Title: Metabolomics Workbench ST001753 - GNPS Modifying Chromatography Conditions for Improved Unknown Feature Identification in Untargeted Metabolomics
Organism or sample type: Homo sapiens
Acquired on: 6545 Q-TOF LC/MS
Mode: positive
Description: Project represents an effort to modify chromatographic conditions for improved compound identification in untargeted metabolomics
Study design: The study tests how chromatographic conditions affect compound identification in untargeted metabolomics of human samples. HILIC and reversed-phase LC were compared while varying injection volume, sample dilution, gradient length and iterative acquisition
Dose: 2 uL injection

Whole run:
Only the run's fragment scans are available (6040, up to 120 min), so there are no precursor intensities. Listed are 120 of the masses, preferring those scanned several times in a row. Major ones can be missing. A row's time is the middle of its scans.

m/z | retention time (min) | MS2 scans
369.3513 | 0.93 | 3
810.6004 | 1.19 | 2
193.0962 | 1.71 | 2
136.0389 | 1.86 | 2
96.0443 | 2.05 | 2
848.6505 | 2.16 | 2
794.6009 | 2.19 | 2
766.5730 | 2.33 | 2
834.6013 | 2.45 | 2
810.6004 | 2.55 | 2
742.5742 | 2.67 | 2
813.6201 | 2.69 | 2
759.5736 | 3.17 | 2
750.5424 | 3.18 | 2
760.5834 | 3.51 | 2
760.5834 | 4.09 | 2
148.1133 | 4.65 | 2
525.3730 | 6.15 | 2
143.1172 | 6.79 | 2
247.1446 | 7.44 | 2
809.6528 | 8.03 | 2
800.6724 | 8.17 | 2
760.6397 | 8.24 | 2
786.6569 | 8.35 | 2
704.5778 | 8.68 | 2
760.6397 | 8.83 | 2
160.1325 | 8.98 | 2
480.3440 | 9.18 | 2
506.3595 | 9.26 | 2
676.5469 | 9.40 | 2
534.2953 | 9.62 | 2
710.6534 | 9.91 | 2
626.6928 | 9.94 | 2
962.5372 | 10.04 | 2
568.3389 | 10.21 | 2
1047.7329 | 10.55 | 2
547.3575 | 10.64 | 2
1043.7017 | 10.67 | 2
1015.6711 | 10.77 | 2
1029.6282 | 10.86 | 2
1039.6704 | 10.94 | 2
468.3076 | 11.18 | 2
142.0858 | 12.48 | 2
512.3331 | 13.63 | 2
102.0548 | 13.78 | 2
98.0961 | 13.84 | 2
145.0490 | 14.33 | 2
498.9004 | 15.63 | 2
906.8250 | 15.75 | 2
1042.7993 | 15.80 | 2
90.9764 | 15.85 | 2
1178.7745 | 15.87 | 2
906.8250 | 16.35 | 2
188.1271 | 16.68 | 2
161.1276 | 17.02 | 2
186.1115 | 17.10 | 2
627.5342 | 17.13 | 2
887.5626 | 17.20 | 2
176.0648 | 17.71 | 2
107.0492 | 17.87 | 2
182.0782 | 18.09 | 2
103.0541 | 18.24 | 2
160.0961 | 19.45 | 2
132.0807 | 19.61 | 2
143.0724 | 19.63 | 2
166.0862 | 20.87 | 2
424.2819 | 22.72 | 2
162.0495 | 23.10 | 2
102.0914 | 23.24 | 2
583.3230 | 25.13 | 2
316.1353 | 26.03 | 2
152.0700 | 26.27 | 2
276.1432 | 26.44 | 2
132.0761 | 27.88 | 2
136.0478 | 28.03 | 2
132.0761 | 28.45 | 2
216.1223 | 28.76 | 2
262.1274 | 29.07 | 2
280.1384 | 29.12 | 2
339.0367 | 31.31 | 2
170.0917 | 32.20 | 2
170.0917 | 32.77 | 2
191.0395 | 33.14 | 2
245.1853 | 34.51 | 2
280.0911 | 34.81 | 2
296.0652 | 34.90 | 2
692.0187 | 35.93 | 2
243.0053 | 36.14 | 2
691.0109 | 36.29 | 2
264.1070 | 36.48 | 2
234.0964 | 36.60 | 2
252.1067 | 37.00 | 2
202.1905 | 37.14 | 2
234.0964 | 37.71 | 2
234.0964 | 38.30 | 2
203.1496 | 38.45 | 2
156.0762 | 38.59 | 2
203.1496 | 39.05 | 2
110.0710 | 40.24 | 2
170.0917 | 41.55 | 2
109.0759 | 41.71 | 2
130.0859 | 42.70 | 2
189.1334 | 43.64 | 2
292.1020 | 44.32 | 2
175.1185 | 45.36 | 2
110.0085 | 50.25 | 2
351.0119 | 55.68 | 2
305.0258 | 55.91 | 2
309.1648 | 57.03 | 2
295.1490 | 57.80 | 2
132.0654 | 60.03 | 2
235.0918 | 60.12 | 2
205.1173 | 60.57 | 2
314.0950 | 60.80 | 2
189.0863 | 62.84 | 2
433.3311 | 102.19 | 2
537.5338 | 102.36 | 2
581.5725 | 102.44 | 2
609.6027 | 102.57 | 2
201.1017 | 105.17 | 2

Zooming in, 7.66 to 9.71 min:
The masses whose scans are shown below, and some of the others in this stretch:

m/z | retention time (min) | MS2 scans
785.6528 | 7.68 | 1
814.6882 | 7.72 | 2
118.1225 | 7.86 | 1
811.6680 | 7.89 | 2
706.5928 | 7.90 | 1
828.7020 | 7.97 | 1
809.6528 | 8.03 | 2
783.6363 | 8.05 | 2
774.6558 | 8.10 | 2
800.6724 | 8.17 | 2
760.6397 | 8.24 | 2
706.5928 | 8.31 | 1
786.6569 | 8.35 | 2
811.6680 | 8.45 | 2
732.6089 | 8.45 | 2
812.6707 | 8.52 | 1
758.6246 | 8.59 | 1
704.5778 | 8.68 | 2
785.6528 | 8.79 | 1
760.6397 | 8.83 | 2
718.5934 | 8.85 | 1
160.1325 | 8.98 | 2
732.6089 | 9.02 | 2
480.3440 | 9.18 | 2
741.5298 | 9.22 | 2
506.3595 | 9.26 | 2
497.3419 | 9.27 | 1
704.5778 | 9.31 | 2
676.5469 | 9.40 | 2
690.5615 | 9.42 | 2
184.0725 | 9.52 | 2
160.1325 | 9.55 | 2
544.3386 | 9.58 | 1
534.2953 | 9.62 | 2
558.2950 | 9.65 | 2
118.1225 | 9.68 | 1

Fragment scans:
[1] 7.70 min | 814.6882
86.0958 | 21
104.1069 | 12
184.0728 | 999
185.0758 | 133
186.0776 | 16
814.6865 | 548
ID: Probably SM 42:2;O2, C47H93N2O6P, as [M+H]+. The selected precursor is its M+1 isotope peak.

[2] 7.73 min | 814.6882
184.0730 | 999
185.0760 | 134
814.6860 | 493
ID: Probably SM 42:2;O2, C47H93N2O6P, as [M+H]+. The selected precursor is its M+1 isotope peak.

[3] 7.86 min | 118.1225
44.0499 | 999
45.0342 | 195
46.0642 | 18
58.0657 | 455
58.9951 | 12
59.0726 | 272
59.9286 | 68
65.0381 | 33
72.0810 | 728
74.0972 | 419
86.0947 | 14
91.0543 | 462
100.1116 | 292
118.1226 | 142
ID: [M+H]+ of C6H15NO, probably N,N-Diethylethanolamine, CCN(CC)CCO. Class: Organonitrogen compounds.
Candidates for C6H15NO [M+H]+, with the chance of each: N,N-Diethylethanolamine, CCN(CC)CCO (0.78); something else (0.22)
Peak formulas, by exact mass: m/z 44.0499 C2H6N+; m/z 45.0342 C2H5O+; m/z 58.0657 C3H8N+; m/z 72.0810 C4H10N+; m/z 74.0972 C4H12N+; m/z 100.1116 C6H14N+; m/z 118.1226 C6H16NO+ (precursor)

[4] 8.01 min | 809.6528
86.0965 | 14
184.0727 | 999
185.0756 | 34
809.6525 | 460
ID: Ion C47H90N2O6P+, likely [M+H]+ of C47H89N2O6P; structure open.
Peak formulas, by exact mass: m/z 184.0727 C5H15NO4P+; m/z 809.6525 C47H90N2O6P+ (precursor)

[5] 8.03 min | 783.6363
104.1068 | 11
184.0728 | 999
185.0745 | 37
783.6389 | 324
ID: Ion C45H88N2O6P+, likely [M+H]+ of C45H87N2O6P; structure open. Class: Sphingolipids.
Peak formulas, by exact mass: m/z 184.0728 C5H15NO4P+; m/z 783.6389 C45H88N2O6P+ (precursor)

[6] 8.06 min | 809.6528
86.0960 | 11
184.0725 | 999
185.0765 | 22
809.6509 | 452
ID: Ion C47H90N2O6P+, likely [M+H]+ of C47H89N2O6P; structure open.
Peak formulas, by exact mass: m/z 184.0725 C5H15NO4P+; m/z 809.6509 C47H90N2O6P+ (precursor)

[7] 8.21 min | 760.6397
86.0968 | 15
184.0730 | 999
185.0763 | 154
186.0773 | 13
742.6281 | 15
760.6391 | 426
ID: Lipid SM 38:1;O2 (C43H87N2O6P, [M+H]+); chains and positions are not fixed. The selected precursor is its M+1 isotope peak.

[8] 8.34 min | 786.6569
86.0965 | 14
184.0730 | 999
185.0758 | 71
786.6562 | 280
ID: Probably SM 40:2;O2, C45H89N2O6P, as [M+H]+. The selected precursor is its M+1 isotope peak.

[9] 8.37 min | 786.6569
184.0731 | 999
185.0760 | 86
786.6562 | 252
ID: Probably SM 40:2;O2, C45H89N2O6P, as [M+H]+. The selected precursor is its M+1 isotope peak.

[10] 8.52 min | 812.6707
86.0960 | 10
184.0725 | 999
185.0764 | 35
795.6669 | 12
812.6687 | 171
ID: Lipid SM 42:3;O2 (C47H91N2O6P, [M+H]+); chains and positions are not fixed. The selected precursor is its M+1 isotope peak.

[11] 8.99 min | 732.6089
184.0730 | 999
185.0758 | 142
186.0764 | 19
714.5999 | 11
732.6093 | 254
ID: Ion formula C41H84N2O6P+; adduct and structure open. Class: Sphingolipids. The selected precursor is its M+1 isotope peak.

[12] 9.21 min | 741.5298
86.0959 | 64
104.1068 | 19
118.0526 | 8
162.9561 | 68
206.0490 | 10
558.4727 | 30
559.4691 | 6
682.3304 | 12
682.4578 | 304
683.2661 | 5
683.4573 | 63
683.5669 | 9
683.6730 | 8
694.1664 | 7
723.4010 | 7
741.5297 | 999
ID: Precursor loses C3H9N to 682.4578. Fragments with one fitting formula: 104.1068 C5H14NO+, 86.0959 C5H12N+. Possible markers: 86.0959 (leucine or isoleucine immonium).

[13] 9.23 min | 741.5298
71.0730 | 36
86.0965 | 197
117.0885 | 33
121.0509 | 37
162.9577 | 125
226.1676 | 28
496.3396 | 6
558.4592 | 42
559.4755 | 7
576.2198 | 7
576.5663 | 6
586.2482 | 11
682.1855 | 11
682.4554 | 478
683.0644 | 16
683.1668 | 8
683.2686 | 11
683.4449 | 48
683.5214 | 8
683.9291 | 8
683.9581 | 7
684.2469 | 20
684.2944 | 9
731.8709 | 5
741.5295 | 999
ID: Precursor loses C3H9N to 682.4554. Fragments with one fitting formula: 86.0965 C5H12N+. Possible markers: 86.0965 (leucine or isoleucine immonium).

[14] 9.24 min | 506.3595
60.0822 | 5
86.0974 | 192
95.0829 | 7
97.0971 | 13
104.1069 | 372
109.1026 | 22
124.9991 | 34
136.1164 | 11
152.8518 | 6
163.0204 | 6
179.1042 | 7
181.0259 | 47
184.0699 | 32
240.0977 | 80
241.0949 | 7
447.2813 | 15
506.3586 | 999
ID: Ion C26H53NO6P+, likely [M+H]+ of C26H52NO6P; structure open. Class: Glycerophospholipids.
Peak formulas, by exact mass: m/z 86.0974 C5H12N+; m/z 104.1069 C5H14NO+; m/z 124.9991 C2H6O4P+; m/z 181.0259 C5H10O5P+; m/z 240.0977 C8H19NO5P+; m/z 506.3586 C26H53NO6P+ (precursor)

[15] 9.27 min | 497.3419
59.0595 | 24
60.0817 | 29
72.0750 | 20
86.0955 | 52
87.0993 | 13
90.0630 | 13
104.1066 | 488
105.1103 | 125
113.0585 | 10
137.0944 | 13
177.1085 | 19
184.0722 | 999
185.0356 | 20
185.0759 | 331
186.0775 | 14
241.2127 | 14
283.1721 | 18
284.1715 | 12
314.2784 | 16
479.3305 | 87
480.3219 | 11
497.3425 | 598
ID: Ion formula C24H51NO7P+; adduct and structure open. Class: Glycerophospholipids. The selected precursor is its M+1 isotope peak.

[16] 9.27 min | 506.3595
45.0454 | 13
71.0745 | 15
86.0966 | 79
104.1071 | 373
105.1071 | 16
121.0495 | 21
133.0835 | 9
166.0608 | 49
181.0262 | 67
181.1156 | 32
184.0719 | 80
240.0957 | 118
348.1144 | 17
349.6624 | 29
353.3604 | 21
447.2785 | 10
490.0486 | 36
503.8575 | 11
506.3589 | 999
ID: A weak lead: LPC 18:0, C26H54NO7P, [M+H-H2O]+. This ion alone may not settle the call.
Peak formulas, by exact mass: m/z 86.0966 C5H12N+; m/z 104.1071 C5H14NO+; m/z 181.0262 C5H10O5P+; m/z 184.0719 C5H15NO4P+; m/z 506.3589 C26H53NO6P+ (precursor)

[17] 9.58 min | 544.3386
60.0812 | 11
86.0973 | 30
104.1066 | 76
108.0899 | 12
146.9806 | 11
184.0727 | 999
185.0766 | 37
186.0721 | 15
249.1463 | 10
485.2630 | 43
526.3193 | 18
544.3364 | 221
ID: A weak lead: LPC 20:4, C28H50NO7P, [M+H]+.
Peak formulas, by exact mass: m/z 104.1066 C5H14NO+; m/z 184.0727 C5H15NO4P+; m/z 485.2630 C25H42O7P+; m/z 544.3364 C28H51NO7P+ (precursor)

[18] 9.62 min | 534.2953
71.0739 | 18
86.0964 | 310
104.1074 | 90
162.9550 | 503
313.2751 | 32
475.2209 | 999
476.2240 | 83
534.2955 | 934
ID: Ion C24H50KNO7P+, likely [M+K]+ of C24H50NO7P; structure open. Class: Glycerophospholipids.
Peak formulas, by exact mass: m/z 86.0964 C5H12N+; m/z 104.1074 C5H14NO+; m/z 162.9550 C2H5KO4P+; m/z 475.2209 C21H41KO7P+; m/z 534.2955 C24H50KNO7P+ (precursor)

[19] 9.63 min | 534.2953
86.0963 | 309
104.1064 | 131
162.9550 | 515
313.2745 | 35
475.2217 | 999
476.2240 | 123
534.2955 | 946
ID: Ion C24H50KNO7P+, likely [M+K]+ of C24H50NO7P; structure open. Class: Glycerophospholipids.
Peak formulas, by exact mass: m/z 86.0963 C5H12N+; m/z 104.1064 C5H14NO+; m/z 162.9550 C2H5KO4P+; m/z 475.2217 C21H41KO7P+; m/z 534.2955 C24H50KNO7P+ (precursor)

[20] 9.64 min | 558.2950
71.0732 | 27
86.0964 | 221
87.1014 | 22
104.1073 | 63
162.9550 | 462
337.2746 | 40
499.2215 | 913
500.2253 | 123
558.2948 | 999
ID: Ion C26H50KNO7P+, likely [M+K]+ of C26H50NO7P; structure open.
Peak formulas, by exact mass: m/z 86.0964 C5H12N+; m/z 104.1073 C5H14NO+; m/z 162.9550 C2H5KO4P+; m/z 337.2746 C21H37O3+; m/z 499.2215 C23H41KO7P+; m/z 558.2948 C26H50KNO7P+ (precursor)

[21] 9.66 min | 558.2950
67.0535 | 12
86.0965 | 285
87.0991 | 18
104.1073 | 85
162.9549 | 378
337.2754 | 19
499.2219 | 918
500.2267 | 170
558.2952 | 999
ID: Ion C26H50KNO7P+, likely [M+K]+ of C26H50NO7P; structure open.
Peak formulas, by exact mass: m/z 86.0965 C5H12N+; m/z 104.1073 C5H14NO+; m/z 162.9549 C2H5KO4P+; m/z 499.2219 C23H41KO7P+; m/z 558.2952 C26H50KNO7P+ (precursor)

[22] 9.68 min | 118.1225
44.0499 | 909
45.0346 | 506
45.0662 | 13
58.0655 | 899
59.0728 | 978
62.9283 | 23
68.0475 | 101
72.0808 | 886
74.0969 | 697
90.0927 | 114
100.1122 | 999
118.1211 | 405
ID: [M+H]+ of C6H15NO, probably N,N-Diethylethanolamine, CCN(CC)CCO. Class: Organonitrogen compounds.
Candidates for C6H15NO [M+H]+, with the chance of each: N,N-Diethylethanolamine, CCN(CC)CCO (0.80); something else (0.20)
Peak formulas, by exact mass: m/z 44.0499 C2H6N+; m/z 58.0655 C3H8N+; m/z 72.0808 C4H10N+; m/z 74.0969 C4H12N+; m/z 100.1122 C6H14N+; m/z 118.1211 C6H16NO+ (precursor)

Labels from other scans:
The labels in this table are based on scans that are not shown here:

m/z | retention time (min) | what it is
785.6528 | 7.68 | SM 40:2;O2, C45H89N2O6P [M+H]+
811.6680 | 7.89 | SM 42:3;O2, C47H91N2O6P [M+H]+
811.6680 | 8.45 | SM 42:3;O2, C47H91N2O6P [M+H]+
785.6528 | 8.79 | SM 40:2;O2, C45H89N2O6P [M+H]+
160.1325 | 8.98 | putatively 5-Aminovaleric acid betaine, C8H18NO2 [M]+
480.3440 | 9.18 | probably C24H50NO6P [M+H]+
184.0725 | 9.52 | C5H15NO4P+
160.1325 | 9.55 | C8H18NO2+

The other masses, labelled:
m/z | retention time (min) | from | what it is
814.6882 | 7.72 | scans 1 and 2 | perhaps an isotope peak of C47H94N2O6P+
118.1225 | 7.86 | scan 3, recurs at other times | likely N,N-Diethylethanolamine, C6H15NO [M+H]+, usually a lab contaminant (perhaps background, or a peak's tail)
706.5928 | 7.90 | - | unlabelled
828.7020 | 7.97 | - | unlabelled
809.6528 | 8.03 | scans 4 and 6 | probably C47H89N2O6P [M+H]+
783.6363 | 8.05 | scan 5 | probably C45H87N2O6P [M+H]+
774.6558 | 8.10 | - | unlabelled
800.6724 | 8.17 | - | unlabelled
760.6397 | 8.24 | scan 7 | perhaps an isotope peak of C43H88N2O6P+
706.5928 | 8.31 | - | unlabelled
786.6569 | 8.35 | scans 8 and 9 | perhaps an isotope peak of C45H90N2O6P+
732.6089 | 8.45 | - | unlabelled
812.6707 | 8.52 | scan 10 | perhaps an isotope peak of C47H92N2O6P+
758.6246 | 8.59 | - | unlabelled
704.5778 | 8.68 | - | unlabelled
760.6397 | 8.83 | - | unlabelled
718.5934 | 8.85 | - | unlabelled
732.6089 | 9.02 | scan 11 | perhaps an isotope peak of C41H84N2O6P+
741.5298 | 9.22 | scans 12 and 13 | unlabelled
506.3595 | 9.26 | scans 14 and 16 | tentatively LPC 18:0, C26H54NO7P [M+H-H2O]+
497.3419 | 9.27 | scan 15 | perhaps an isotope peak of C24H51NO7P+
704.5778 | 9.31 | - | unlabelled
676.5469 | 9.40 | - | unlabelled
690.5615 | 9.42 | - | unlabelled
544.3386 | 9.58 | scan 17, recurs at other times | tentatively LPC 20:4, C28H50NO7P [M+H]+ (perhaps background, or a peak's tail)
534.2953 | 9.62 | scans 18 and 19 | probably C24H50NO7P [M+K]+
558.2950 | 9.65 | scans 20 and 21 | probably C26H50NO7P [M+K]+
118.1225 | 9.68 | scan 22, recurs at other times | likely N,N-Diethylethanolamine, C6H15NO [M+H]+, usually a lab contaminant (perhaps background, or a peak's tail)